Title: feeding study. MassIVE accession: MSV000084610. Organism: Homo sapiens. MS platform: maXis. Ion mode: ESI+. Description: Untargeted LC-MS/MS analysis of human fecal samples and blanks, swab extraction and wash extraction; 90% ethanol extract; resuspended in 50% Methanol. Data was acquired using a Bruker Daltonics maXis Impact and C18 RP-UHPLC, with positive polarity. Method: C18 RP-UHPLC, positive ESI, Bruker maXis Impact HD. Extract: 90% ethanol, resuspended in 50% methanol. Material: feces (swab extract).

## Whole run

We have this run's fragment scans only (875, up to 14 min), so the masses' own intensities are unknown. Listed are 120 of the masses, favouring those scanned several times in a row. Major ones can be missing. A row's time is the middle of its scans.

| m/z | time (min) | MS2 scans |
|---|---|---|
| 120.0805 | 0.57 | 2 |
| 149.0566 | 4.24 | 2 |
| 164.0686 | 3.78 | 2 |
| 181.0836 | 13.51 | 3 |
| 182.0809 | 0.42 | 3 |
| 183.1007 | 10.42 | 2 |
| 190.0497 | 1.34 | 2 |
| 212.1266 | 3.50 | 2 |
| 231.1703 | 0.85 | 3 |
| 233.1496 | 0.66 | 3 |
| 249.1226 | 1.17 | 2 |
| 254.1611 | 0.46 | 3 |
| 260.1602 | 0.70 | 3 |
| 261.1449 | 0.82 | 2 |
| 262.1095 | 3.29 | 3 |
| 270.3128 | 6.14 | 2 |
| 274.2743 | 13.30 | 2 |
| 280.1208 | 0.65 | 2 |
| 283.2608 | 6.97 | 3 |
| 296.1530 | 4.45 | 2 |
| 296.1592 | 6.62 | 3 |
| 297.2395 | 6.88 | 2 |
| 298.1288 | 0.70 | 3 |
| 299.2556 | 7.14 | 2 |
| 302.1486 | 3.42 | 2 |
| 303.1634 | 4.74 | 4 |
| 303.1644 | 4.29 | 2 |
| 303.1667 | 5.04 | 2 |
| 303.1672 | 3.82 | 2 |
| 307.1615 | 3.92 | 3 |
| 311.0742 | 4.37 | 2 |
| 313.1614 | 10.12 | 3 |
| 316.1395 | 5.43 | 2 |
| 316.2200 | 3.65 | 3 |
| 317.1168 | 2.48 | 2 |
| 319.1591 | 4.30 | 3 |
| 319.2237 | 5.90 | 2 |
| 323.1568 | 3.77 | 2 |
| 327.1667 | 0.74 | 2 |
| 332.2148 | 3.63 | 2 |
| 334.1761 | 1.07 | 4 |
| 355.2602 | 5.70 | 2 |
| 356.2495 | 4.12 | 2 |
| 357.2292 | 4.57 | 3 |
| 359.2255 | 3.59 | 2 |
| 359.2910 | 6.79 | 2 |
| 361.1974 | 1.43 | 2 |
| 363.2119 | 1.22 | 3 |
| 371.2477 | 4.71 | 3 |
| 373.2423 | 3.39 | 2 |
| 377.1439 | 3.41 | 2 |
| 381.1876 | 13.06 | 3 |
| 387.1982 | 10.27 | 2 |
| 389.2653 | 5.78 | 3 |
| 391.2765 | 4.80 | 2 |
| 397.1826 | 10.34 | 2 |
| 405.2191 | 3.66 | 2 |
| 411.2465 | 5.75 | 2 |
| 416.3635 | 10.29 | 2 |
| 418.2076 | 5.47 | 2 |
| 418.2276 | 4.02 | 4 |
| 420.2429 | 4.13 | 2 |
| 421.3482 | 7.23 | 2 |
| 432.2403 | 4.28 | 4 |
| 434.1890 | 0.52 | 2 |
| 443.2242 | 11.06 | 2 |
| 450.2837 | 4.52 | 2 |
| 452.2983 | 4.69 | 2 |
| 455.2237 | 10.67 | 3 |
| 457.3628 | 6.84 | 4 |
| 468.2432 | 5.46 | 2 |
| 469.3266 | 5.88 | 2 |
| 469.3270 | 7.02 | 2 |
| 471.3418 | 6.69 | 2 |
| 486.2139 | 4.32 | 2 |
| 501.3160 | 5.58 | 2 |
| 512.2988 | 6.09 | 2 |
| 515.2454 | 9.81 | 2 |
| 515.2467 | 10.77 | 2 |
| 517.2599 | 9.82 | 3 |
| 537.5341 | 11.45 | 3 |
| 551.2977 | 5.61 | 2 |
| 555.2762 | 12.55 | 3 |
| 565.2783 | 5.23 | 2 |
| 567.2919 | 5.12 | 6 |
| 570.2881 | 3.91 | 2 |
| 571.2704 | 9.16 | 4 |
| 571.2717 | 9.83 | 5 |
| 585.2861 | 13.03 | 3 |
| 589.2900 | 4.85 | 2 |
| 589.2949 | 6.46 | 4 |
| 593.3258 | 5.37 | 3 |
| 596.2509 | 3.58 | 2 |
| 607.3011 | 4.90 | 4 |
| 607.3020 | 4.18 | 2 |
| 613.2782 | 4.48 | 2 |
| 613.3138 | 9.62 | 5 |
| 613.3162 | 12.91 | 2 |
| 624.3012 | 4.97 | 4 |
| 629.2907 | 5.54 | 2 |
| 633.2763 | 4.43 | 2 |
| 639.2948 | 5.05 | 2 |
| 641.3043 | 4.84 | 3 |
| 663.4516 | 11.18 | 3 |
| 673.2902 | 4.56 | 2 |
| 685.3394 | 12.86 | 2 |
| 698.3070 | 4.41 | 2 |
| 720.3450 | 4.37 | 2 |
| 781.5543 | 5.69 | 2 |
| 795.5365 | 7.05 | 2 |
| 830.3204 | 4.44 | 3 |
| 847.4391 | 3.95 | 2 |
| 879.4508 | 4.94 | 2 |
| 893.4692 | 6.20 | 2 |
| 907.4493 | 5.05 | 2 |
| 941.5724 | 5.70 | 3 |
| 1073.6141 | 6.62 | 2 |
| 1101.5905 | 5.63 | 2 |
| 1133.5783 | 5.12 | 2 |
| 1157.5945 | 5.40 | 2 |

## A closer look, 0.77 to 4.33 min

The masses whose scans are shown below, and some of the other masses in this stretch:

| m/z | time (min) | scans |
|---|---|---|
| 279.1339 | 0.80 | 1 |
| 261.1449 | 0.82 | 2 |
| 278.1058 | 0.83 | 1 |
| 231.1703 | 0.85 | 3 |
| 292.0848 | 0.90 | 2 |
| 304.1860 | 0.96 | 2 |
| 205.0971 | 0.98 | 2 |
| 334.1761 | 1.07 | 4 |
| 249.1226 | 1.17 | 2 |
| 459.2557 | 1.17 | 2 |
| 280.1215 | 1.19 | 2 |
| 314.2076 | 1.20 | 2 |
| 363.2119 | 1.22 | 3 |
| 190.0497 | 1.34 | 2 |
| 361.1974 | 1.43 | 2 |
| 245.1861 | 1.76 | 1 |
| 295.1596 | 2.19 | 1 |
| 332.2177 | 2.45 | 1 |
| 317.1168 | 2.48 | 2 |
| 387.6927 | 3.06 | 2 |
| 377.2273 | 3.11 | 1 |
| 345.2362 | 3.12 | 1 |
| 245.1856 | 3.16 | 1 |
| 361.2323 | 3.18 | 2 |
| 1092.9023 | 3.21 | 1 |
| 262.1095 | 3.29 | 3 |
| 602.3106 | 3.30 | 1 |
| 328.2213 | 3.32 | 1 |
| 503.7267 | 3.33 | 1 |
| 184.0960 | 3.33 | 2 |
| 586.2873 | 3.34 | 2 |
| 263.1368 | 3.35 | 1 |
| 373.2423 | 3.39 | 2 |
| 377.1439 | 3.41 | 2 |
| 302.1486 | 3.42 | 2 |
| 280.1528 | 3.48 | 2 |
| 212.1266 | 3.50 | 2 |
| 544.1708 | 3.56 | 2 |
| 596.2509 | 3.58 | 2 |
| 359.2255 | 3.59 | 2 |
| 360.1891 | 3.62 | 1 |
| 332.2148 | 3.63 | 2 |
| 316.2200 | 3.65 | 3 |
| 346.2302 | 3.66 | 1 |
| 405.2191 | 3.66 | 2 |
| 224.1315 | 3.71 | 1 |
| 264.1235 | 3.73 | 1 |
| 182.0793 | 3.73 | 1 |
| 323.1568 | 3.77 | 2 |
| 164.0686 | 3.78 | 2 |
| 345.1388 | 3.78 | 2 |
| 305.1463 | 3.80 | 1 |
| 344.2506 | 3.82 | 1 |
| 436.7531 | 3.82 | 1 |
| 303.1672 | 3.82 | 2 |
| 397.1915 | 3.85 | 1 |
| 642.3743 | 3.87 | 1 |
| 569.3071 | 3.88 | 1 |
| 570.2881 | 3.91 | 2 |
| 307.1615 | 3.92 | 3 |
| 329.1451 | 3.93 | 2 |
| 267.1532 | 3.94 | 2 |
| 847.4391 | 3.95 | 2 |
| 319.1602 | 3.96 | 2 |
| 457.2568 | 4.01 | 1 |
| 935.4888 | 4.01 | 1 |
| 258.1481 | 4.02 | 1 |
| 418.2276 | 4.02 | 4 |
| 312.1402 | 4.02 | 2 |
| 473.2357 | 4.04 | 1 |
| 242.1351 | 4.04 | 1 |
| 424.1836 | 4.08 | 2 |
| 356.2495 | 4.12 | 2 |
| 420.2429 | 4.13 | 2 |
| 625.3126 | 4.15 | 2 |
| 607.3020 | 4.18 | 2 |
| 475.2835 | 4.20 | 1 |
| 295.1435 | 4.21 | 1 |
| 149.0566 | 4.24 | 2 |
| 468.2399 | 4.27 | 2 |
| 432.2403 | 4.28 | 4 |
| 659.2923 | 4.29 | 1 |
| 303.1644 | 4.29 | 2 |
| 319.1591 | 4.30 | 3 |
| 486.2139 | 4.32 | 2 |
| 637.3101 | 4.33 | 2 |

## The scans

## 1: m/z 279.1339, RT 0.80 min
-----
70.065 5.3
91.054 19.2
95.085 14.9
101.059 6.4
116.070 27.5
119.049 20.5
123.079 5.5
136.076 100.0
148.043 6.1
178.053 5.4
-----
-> [M+H]+ of C14H18N2O4; a weak lead is tyrosyl-proline, NC(Cc1ccc(O)cc1)C(=O)N1CCCC1C(=O)O or something close to it. Likely class: Carboxylic acids and derivatives.
Peak assignments:
- m/z 136.076 C8H10NO+
- m/z 119.049 C8H7O+
- m/z 116.070 C5H10NO2+
- m/z 101.059 C5H9O2+
- m/z 95.085 C7H11+
- m/z 91.054 C7H7+
- m/z 70.065 C4H8N+

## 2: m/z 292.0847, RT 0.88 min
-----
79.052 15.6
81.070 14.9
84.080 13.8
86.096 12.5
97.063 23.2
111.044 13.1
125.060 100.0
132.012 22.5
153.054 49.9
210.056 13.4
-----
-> C11H18NO6S+; most likely C11H17NO6S as [M+H]+. No structure assigned.
Peak assignments:
- m/z 210.056 C10H12NO2S+
- m/z 153.054 C8H9O3+
- m/z 132.012 C4H6NO2S+
- m/z 125.060 C7H9O2+
- m/z 111.044 C6H7O2+
- m/z 97.063 C6H9O+
- m/z 86.096 C5H12N+
- m/z 84.080 C5H10N+
- m/z 81.070 C6H9+
- m/z 79.052 C6H7+

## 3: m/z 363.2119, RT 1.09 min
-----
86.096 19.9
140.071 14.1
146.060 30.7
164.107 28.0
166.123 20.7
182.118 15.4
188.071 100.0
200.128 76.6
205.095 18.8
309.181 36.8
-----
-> C16H31N2O7+; most likely C16H30N2O7 as [M+H]+. No structure assigned. This scan alone may not settle the call.
Peak assignments:
- m/z 309.181 C16H25N2O4+
- m/z 200.128 C10H18NO3+
- m/z 188.071 C11H10NO2+
- m/z 182.118 C10H16NO2+
- m/z 166.123 C10H16NO+
- m/z 164.107 C10H14NO+
- m/z 146.060 C9H8NO+
- m/z 140.071 C7H10NO2+
- m/z 86.096 C5H12N+

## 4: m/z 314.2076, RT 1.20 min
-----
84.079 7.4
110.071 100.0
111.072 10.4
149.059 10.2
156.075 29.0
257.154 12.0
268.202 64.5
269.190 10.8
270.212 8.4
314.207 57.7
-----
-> Tentative composition C15H28N3O4+. This scan alone may not settle the call.
Peak assignments:
- m/z 314.207 precursor
- m/z 268.202 C14H26N3O2+
- m/z 156.075 C6H10N3O2+
- m/z 149.059 C9H9O2+
- m/z 110.071 C5H8N3+
- m/z 84.079 C5H10N+

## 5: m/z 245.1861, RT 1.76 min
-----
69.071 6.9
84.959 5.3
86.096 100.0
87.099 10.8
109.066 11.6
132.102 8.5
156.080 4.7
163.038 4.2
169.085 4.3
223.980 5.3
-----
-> C12H25N2O3+; most likely C12H24N2O3 as [M+H]+. No structure assigned. Likely class: Carboxylic acids and derivatives.
Structure candidates for C12H24N2O3 [M+H]+, most likely first:
- 0.06 Isoleucylisoleucine, CCC(C)C(N)C(=O)NC(C(=O)O)C(C)CC
- 0.05 Leucylleucine, CC(C)CC(N)C(=O)NC(CC(C)C)C(=O)O
- 0.05 H-Leu-Ile-OH, CCC(C)C(NC(=O)C(N)CC(C)C)C(=O)O
- 0.04 H-Ile-Leu-OH, CCC(C)C(N)C(=O)NC(CC(C)C)C(=O)O
- 0.80 something else
Peak assignments:
- m/z 132.102 C6H14NO2+
- m/z 109.066 C7H9O+
- m/z 86.096 C5H12N+

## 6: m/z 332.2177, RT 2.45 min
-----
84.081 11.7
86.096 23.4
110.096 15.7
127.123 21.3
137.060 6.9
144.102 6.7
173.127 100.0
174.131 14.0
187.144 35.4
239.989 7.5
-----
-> C15H30N3O5+; most likely C15H29N3O5 as [M+H]+. No structure assigned. Likely class: Carboxylic acids and derivatives.
Peak assignments:
- m/z 187.144 C9H19N2O2+
- m/z 173.127 C8H17N2O2+
- m/z 144.102 C7H14NO2+
- m/z 137.060 C8H9O2+
- m/z 127.123 C7H15N2+
- m/z 110.096 C7H12N+
- m/z 86.096 C5H12N+
- m/z 84.081 C5H10N+

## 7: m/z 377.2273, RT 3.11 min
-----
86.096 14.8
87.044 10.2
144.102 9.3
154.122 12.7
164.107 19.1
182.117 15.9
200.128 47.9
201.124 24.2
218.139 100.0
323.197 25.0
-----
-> C17H33N2O7+; most likely C17H32N2O7 as [M+H]+. No structure assigned. Likely class: Carboxylic acids and derivatives. This scan alone may not settle the call.
Peak assignments:
- m/z 323.197 C17H27N2O4+
- m/z 218.139 C10H20NO4+
- m/z 200.128 C10H18NO3+
- m/z 182.117 C10H16NO2+
- m/z 164.107 C10H14NO+
- m/z 154.122 C9H16NO+
- m/z 144.102 C7H14NO2+
- m/z 87.044 C4H7O2+
- m/z 86.096 C5H12N+

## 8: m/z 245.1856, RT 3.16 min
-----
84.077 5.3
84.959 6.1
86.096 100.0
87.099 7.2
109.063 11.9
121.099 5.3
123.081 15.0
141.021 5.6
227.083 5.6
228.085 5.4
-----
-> [M+H]+ of C12H24N2O3; a weak lead is Leucylleucine, CC(C)CC(N)C(=O)NC(CC(C)C)C(=O)O or something close to it. Likely class: Carboxylic acids and derivatives.
Peak assignments:
- m/z 121.099 C9H13+
- m/z 109.063 C7H9O+
- m/z 86.096 C5H12N+

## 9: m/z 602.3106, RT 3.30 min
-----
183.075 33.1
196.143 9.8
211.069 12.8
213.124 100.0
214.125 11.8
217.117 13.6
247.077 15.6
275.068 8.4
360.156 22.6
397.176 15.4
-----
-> Tentative composition C25H44N7O10+. This scan alone may not settle the call.
Peak assignments:
- m/z 196.143 C10H18N3O+
- m/z 183.075 C8H11N2O3+

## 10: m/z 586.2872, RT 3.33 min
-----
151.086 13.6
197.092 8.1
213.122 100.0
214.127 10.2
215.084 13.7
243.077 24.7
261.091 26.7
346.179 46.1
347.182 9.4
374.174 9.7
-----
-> C26H44N5O8S+; most likely C26H43N5O8S as [M+H]+. No structure assigned. Likely class: Polypeptides.
Peak assignments:
- m/z 213.122 C10H17N2O3+
- m/z 151.086 C8H11N2O+

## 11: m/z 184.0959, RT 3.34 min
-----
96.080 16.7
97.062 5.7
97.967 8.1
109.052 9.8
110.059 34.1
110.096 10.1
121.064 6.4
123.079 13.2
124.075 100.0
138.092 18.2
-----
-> C9H14NO3+; most likely C9H13NO3 as [M+H]+. No structure assigned.
Peak assignments:
- m/z 138.092 C8H12NO+
- m/z 124.075 C7H10NO+
- m/z 121.064 C8H9O+
- m/z 110.096 C7H12N+
- m/z 110.059 C6H8NO+
- m/z 97.062 C6H9O+
- m/z 96.080 C6H10N+

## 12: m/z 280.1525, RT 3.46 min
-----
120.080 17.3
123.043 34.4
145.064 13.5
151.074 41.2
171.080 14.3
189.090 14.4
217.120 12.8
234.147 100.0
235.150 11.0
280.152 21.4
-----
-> Ion formula C15H22NO4+; adduct and structure open.
Peak assignments:
- m/z 280.152 precursor
- m/z 234.147 C14H20NO2+
- m/z 217.120 C14H17O2+
- m/z 189.090 C12H13O2+
- m/z 171.080 C12H11O+
- m/z 151.074 C9H11O2+
- m/z 145.064 C10H9O+
- m/z 123.043 C7H7O2+
- m/z 120.080 C8H10N+

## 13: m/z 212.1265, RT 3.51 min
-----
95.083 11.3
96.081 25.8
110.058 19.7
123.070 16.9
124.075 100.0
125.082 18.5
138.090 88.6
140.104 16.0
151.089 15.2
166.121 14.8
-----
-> C11H18NO3+; most likely C11H17NO3 as [M+H]+. No structure assigned.
Peak assignments:
- m/z 166.121 C10H16NO+
- m/z 138.090 C8H12NO+
- m/z 124.075 C7H10NO+
- m/z 110.058 C6H8NO+
- m/z 96.081 C6H10N+

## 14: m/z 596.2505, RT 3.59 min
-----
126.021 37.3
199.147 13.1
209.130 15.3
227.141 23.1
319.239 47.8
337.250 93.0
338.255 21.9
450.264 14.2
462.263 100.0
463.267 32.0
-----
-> [M+H]+ of C26H45NO10S2; a weak lead is 3-Sulfocholyltaurine, CC(CCC(=O)NCCS(=O)(=O)O)C1CCC2C3C(O)CC4CC(OS(=O)(=O)O)CCC4(C)C3CC(O)C12C or something close to it.
Structure candidates for C26H45NO10S2 [M+H]+, most likely first:
- 0.40 3-Sulfocholyltaurine, CC(CCC(=O)NCCS(=O)(=O)O)C1CCC2C3C(O)CC4CC(OS(=O)(=O)O)CCC4(C)C3CC(O)C12C
- 0.13 CC(CCC(=O)NCCS(=O)(=O)O)C1CCC2C3C(OS(=O)(=O)O)CC4CC(O)CCC4(C)C3CC(O)C12C
- 0.06 CC(CCC(=O)NCCS(=O)(=O)O)C1CCC2C3C(OS(=O)(=O)O)C(O)C4CC(O)CCC4(C)C3CCC12C
- 0.41 something else
Peak assignments:
- m/z 227.141 C16H19O+
- m/z 209.130 C16H17+
- m/z 199.147 C15H19+
- m/z 126.021 C2H8NO3S+

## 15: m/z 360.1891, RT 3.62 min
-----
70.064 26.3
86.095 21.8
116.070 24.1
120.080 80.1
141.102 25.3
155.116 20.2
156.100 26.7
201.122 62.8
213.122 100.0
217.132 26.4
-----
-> [M+H]+ of C19H25N3O4; probably Phe-Pro-Pro, NC(Cc1ccccc1)C(=O)N1CCCC1C(=O)N1CCCC1C(=O)O or a near isomer.
Peak assignments:
- m/z 217.132 C13H17N2O+
- m/z 213.122 C10H17N2O3+
- m/z 201.122 C9H17N2O3+
- m/z 156.100 C8H14NO2+
- m/z 155.116 C8H15N2O+
- m/z 141.102 C7H13N2O+
- m/z 120.080 C8H10N+
- m/z 116.070 C5H10NO2+
- m/z 86.095 C5H12N+
- m/z 70.064 C4H8N+

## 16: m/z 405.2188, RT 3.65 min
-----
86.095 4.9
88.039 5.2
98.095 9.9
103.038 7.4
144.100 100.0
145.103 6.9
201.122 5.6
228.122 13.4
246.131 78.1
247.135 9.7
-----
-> C18H33N2O8+; most likely C18H32N2O8 as [M+H]+. No structure assigned. Likely class: Carboxylic acids and derivatives.
Peak assignments:
- m/z 246.131 C11H20NO5+
- m/z 228.122 C11H18NO4+
- m/z 201.122 C9H17N2O3+
- m/z 144.100 C7H14NO2+
- m/z 103.038 C4H7O3+
- m/z 98.095 C6H12N+
- m/z 88.039 C3H6NO2+
- m/z 86.095 C5H12N+

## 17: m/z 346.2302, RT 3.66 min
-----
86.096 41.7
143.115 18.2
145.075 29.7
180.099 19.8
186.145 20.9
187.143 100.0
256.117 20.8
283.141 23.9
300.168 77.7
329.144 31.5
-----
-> C16H32N3O5+; most likely C16H31N3O5 as [M+H]+. No structure assigned. This scan alone may not settle the call.
Structure candidates for C16H31N3O5 [M+H]+, most likely first:
- 0.08 Thr-Ile-Leu, CCC(C)C(NC(=O)C(N)C(C)O)C(=O)NC(CC(C)C)C(=O)O
- 0.06 Thr-Ile-Ile, CCC(C)C(NC(=O)C(NC(=O)C(N)C(C)O)C(C)CC)C(=O)O
- 0.04 Thr-Leu-Ile, CCC(C)C(NC(=O)C(CC(C)C)NC(=O)C(N)C(C)O)C(=O)O
- 0.04 Thr-Leu-Leu, CC(C)CC(NC(=O)C(CC(C)C)NC(=O)C(N)C(C)O)C(=O)O
- 0.78 something else
Peak assignments:
- m/z 187.143 C9H19N2O2+
- m/z 180.099 C10H14NO2+
- m/z 145.075 C9H9N2+
- m/z 143.115 C7H15N2O+
- m/z 86.096 C5H12N+

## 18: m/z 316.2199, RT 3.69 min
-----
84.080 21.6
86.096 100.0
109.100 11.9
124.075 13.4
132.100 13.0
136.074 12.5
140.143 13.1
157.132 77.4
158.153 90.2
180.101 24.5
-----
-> Tentative composition C15H30N3O4+. This scan alone may not settle the call.
Peak assignments:
- m/z 158.153 C9H20NO+
- m/z 157.132 C8H17N2O+
- m/z 140.143 C9H18N+
- m/z 136.074 C8H10NO+
- m/z 132.100 C6H14NO2+
- m/z 124.075 C7H10NO+
- m/z 109.100 C8H13+
- m/z 86.096 C5H12N+
- m/z 84.080 C5H10N+

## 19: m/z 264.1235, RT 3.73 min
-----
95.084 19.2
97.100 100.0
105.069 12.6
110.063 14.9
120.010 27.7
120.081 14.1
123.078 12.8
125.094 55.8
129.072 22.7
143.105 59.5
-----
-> Tentative composition C14H18NO4+.
Peak assignments:
- m/z 143.105 C8H15O2+
- m/z 125.094 C8H13O+
- m/z 120.081 C8H10N+
- m/z 105.069 C8H9+
- m/z 97.100 C7H13+
- m/z 95.084 C7H11+

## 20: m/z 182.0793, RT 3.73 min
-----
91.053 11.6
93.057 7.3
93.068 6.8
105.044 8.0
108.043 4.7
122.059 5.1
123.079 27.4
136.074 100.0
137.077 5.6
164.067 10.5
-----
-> C9H12NO3+; most likely C9H11NO3 as [M+H]+. No structure assigned.
Peak assignments:
- m/z 136.074 C8H10NO+
- m/z 122.059 C7H8NO+
- m/z 108.043 C6H6NO+
- m/z 93.068 C7H9+
- m/z 91.053 C7H7+

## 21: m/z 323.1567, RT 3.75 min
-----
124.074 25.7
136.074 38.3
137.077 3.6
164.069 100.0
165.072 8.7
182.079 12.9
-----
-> Tentative composition C16H23N2O5+.
Peak assignments:
- m/z 182.079 C9H12NO3+
- m/z 164.069 C9H10NO2+
- m/z 136.074 C8H10NO+
- m/z 124.074 C7H10NO+

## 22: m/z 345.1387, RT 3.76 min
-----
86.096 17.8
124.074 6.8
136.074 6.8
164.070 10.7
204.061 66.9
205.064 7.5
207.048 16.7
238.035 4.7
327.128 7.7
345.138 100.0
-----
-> Tentative composition C16H22N2NaO5+. Another ion of the same compound would help confirm this.
Peak assignments:
- m/z 345.138 precursor
- m/z 327.128 C16H20N2NaO4+
- m/z 204.061 C9H11NNaO3+
- m/z 164.070 C9H10NO2+
- m/z 86.096 C5H12N+

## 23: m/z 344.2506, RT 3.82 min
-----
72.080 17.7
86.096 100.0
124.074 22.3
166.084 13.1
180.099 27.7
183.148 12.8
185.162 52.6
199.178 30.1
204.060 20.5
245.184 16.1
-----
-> Tentative composition C17H34N3O4+. This scan alone may not settle the call.
Structure candidates for C17H33N3O4 [M+H]+, most likely first:
- 0.11 Leu-Val-Ile, CCC(C)C(NC(=O)C(NC(=O)C(N)CC(C)C)C(C)C)C(=O)O
- 0.04 Ile-Val-Leu, CCC(C)C(N)C(=O)NC(C(=O)NC(CC(C)C)C(=O)O)C(C)C
- 0.04 Leu-Val-Leu, CC(C)CC(N)C(=O)NC(C(=O)NC(CC(C)C)C(=O)O)C(C)C
- 0.81 something else
Peak assignments:
- m/z 245.184 C12H25N2O3+
- m/z 199.178 C11H23N2O+
- m/z 185.162 C10H21N2O+
- m/z 183.148 C10H19N2O+
- m/z 180.099 C10H14NO2+
- m/z 166.084 C9H12NO2+
- m/z 124.074 C7H10NO+
- m/z 86.096 C5H12N+
- m/z 72.080 C4H10N+

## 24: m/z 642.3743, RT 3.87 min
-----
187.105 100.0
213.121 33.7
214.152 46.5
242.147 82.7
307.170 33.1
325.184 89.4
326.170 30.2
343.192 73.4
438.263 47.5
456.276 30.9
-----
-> C29H52N7O9+; most likely C29H51N7O9 as [M+H]+. No structure assigned.
Peak assignments:
- m/z 242.147 C11H20N3O3+
- m/z 213.121 C10H17N2O3+
- m/z 187.105 C8H15N2O3+

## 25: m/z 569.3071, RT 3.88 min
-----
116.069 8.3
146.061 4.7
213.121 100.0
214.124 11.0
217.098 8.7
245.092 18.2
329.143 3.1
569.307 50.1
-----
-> Tentative composition C24H50NaO13+. Another ion of the same compound would help confirm this. Much of the strong signal is not assigned to this ion.

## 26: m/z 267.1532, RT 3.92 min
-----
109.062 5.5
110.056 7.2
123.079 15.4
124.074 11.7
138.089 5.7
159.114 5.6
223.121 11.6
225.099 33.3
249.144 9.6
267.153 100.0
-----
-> Tentative composition C13H24NaO4+. This scan alone may not settle the call.

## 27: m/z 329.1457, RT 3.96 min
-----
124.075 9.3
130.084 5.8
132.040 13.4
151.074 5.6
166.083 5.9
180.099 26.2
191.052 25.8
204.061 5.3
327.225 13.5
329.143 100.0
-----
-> Tentative composition C16H22N2NaO4+. Another ion of the same compound would help confirm this.
Peak assignments:
- m/z 329.143 precursor
- m/z 204.061 C9H11NNaO3+
- m/z 166.083 C7H13NNaO2+
- m/z 151.074 C9H11O2+
- m/z 132.040 C6H7NNaO+
- m/z 130.084 C6H12NO2+
- m/z 124.075 C7H10NO+

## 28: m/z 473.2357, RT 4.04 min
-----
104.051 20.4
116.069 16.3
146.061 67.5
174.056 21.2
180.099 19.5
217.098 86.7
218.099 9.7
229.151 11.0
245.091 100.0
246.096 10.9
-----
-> C21H37N4O6S+; most likely C21H36N4O6S as [M+H]+. No structure assigned.
Structure candidates for C21H36N4O6S [M+H]+, most likely first:
- 0.09 CCC(C)C(NC(=O)C(C)NC(=O)C(CCSC)NC(C)=O)C(=O)N1CCCC1C(=O)O (in silico)
- 0.05 CSCCC(NC(C)=O)C(=O)NC(C)C(=O)NC(CC(C)C)C(=O)N1CCCC1C(=O)O (in silico)
- 0.86 something else
Peak assignments:
- m/z 229.151 C11H21N2O3+
- m/z 180.099 C10H14NO2+
- m/z 116.069 C5H10NO2+
- m/z 104.051 C4H10NS+

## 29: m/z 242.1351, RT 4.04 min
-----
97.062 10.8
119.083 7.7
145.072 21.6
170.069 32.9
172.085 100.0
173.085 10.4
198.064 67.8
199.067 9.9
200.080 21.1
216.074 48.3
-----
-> Tentative composition C10H21NNaO4+. The call may need more than this one scan.

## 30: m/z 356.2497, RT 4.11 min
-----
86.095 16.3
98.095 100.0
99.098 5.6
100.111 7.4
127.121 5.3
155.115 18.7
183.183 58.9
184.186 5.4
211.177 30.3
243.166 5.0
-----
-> Tentative composition C18H34N3O4+. This scan alone may not settle the call.
Peak assignments:
- m/z 243.166 C12H23N2O3+
- m/z 211.177 C12H23N2O+
- m/z 183.183 C11H23N2+
- m/z 155.115 C8H15N2O+
- m/z 127.121 C7H15N2+
- m/z 100.111 C6H14N+
- m/z 98.095 C6H12N+
- m/z 86.095 C5H12N+

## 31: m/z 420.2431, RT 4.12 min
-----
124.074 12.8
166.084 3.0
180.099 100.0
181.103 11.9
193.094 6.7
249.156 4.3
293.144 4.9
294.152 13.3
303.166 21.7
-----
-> Tentative composition C22H34N3O5+. This scan alone may not settle the call.
Peak assignments:
- m/z 303.166 C17H23N2O3+
- m/z 293.144 C15H21N2O4+
- m/z 249.156 C14H21N2O2+
- m/z 193.094 C10H13N2O2+
- m/z 180.099 C10H14NO2+
- m/z 124.074 C7H10NO+

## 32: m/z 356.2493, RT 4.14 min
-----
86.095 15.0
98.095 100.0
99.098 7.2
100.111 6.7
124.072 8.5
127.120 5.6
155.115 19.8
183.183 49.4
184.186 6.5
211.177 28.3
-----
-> Tentative composition C18H34N3O4+. This scan alone may not settle the call.
Peak assignments:
- m/z 211.177 C12H23N2O+
- m/z 183.183 C11H23N2+
- m/z 155.115 C8H15N2O+
- m/z 127.120 C7H15N2+
- m/z 100.111 C6H14N+
- m/z 98.095 C6H12N+
- m/z 86.095 C5H12N+

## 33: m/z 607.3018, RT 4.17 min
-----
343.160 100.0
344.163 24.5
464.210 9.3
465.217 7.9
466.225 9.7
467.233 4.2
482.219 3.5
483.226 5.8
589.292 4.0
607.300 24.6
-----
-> C33H43N4O7+; most likely C33H42N4O7 as [M+H]+. No structure assigned. Likely class: Tetrapyrroles and derivatives.
Peak assignments:
- m/z 483.226 C30H31N2O4+
- m/z 467.233 C30H31N2O3+
- m/z 466.225 C26H32N3O5+
- m/z 465.217 C30H29N2O3+
- m/z 464.210 C26H30N3O5+

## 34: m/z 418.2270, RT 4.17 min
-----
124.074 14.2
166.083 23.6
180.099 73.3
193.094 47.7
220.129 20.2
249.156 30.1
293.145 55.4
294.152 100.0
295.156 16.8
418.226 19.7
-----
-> Tentative composition C22H32N3O5+.
Peak assignments:
- m/z 418.226 precursor
- m/z 293.145 C15H21N2O4+
- m/z 193.094 C10H13N2O2+
- m/z 124.074 C7H10NO+

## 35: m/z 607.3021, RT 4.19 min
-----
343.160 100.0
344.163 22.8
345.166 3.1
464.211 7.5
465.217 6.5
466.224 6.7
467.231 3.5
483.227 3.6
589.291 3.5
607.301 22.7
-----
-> C33H43N4O7+; most likely C33H42N4O7 as [M+H]+. No structure assigned. Likely class: Tetrapyrroles and derivatives.
Peak assignments:
- m/z 607.301 precursor
- m/z 466.224 C27H32NO6+
- m/z 465.217 C30H29N2O3+
- m/z 464.211 C26H30N3O5+

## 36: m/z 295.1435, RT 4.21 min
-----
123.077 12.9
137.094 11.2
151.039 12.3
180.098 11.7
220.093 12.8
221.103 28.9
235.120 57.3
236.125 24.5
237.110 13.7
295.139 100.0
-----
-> Tentative composition C18H19N2O2+.
Structure candidates for C18H18N2O2 [M+H]+, most likely first:
- 0.15 COC(=O)Cc1c(-c2ccc(C)cc2)nc2ccc(C)cn12
- 0.85 something else
Peak assignments:
- m/z 295.139 precursor
- m/z 235.120 C16H15N2+
- m/z 137.094 C9H13O+

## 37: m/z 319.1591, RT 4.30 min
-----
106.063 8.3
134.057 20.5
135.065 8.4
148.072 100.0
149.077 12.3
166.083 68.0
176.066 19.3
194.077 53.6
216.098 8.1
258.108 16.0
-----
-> Tentative composition C12H23N4O6+. The call may need more than this one scan.
Structure candidates for C12H22N4O6 [M+H]+, most likely first:
- 0.17 Imidazolone A, NC(CCCN=C1NC(=O)C(CC(O)C(O)CO)N1)C(=O)O
- 0.05 NC1=NC(CC(O)C(O)CO)C(=O)N1CCCC(N)C(=O)O
- 0.04 N=C1NC(=O)C(CC(O)C(O)CO)N1CCCC(N)C(=O)O
- 0.74 something else
Peak assignments:
- m/z 258.108 C10H16N3O5+
- m/z 176.066 C5H10N3O4+
- m/z 106.063 C7H8N+

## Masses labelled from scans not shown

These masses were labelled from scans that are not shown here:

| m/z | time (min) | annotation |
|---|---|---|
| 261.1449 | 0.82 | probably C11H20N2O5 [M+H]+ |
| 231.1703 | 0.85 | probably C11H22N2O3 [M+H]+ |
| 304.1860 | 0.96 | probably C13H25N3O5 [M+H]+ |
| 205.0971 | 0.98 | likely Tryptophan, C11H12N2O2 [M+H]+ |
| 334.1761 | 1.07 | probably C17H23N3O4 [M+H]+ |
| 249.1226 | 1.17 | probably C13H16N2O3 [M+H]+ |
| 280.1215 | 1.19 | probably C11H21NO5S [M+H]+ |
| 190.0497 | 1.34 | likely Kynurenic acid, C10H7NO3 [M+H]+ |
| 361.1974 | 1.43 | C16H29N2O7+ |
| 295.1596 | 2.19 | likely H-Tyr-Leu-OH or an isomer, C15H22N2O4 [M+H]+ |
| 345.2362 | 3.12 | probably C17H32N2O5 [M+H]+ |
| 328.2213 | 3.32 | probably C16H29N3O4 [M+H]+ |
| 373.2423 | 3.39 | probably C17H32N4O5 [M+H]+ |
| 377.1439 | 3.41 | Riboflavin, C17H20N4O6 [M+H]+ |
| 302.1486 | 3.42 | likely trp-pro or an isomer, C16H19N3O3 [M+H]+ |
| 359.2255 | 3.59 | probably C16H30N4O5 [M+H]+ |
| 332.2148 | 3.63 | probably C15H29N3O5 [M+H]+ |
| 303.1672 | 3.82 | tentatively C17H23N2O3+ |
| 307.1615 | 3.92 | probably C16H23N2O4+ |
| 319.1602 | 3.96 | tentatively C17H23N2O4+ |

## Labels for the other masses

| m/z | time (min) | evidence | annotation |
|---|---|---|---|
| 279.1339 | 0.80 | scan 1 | tentatively tyrosyl-proline or an isomer, C14H18N2O4 [M+H]+ |
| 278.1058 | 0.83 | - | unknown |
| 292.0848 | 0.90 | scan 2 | probably C11H17NO6S [M+H]+ |
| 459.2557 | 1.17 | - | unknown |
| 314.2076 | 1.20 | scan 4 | tentatively C15H28N3O4+ |
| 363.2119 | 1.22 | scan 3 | probably C16H30N2O7 [M+H]+ |
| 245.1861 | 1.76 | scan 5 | probably C12H24N2O3 [M+H]+ |
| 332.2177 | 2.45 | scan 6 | probably C15H29N3O5 [M+H]+ |
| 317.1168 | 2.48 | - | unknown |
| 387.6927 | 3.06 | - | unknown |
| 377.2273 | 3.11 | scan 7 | probably C17H32N2O7 [M+H]+ |
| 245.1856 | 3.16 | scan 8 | tentatively Leucylleucine or an isomer, C12H24N2O3 [M+H]+ |
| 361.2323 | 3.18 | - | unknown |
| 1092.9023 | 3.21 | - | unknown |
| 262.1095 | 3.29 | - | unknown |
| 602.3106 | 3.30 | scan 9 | tentatively C25H44N7O10+ |
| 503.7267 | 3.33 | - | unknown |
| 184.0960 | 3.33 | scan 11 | probably C9H13NO3 [M+H]+ |
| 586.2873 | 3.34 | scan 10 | probably C26H43N5O8S [M+H]+ |
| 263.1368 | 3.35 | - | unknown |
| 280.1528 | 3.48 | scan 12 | C15H22NO4+ |
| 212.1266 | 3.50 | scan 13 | probably C11H17NO3 [M+H]+ |
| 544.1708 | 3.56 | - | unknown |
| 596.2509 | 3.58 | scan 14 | tentatively 3-Sulfocholyltaurine or an isomer, C26H45NO10S2 [M+H]+ |
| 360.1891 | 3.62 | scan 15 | likely Phe-Pro-Pro or an isomer, C19H25N3O4 [M+H]+ |
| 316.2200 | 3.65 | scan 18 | tentatively C15H30N3O4+ |
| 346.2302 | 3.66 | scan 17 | probably C16H31N3O5 [M+H]+ |
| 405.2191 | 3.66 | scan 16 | probably C18H32N2O8 [M+H]+ |
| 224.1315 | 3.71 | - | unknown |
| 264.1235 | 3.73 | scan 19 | tentatively C14H18NO4+ |
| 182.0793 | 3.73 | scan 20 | probably C9H11NO3 [M+H]+ |
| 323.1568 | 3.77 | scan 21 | tentatively C16H23N2O5+ |
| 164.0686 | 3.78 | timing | probably [M+H-H2O]+ of the molecule that gives 182.0793 (C9H11NO3) |
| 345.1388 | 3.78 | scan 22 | tentatively C16H22N2NaO5+ |
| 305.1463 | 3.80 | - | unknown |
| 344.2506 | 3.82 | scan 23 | tentatively C17H34N3O4+ |
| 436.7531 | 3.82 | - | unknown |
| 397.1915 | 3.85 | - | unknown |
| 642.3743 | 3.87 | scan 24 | probably C29H51N7O9 [M+H]+ |
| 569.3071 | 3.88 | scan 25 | tentatively C24H50NaO13+ (the spectrum may be mixed) |
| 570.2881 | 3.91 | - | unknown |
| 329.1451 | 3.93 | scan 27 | tentatively C16H22N2NaO4+ |
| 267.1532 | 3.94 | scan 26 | tentatively C13H24NaO4+ |
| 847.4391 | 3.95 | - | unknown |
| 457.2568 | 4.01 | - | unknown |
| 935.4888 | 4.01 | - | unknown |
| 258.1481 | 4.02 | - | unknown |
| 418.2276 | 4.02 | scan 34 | tentatively C22H32N3O5+ |
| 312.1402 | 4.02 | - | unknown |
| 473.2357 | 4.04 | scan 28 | probably C21H36N4O6S [M+H]+ |
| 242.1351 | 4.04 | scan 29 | tentatively C10H21NNaO4+ |
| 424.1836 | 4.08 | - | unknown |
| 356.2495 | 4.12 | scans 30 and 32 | tentatively C18H34N3O4+ |
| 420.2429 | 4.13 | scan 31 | tentatively C22H34N3O5+ |
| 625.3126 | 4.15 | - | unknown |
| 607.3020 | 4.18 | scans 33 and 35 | probably C33H42N4O7 [M+H]+ |
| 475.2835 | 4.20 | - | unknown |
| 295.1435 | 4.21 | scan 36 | tentatively C18H19N2O2+ |
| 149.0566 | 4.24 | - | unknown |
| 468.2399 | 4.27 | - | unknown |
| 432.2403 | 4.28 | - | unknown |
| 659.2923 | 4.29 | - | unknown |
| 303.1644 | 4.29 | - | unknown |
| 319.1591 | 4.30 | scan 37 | tentatively C12H23N4O6+ |
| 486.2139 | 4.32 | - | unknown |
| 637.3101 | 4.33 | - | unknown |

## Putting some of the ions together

- At 3.73 min, 2 masses probably come from one molecule, C9H11NO3: 182.0793 [M+H]+ and 164.0686 [M+H-H2O]+.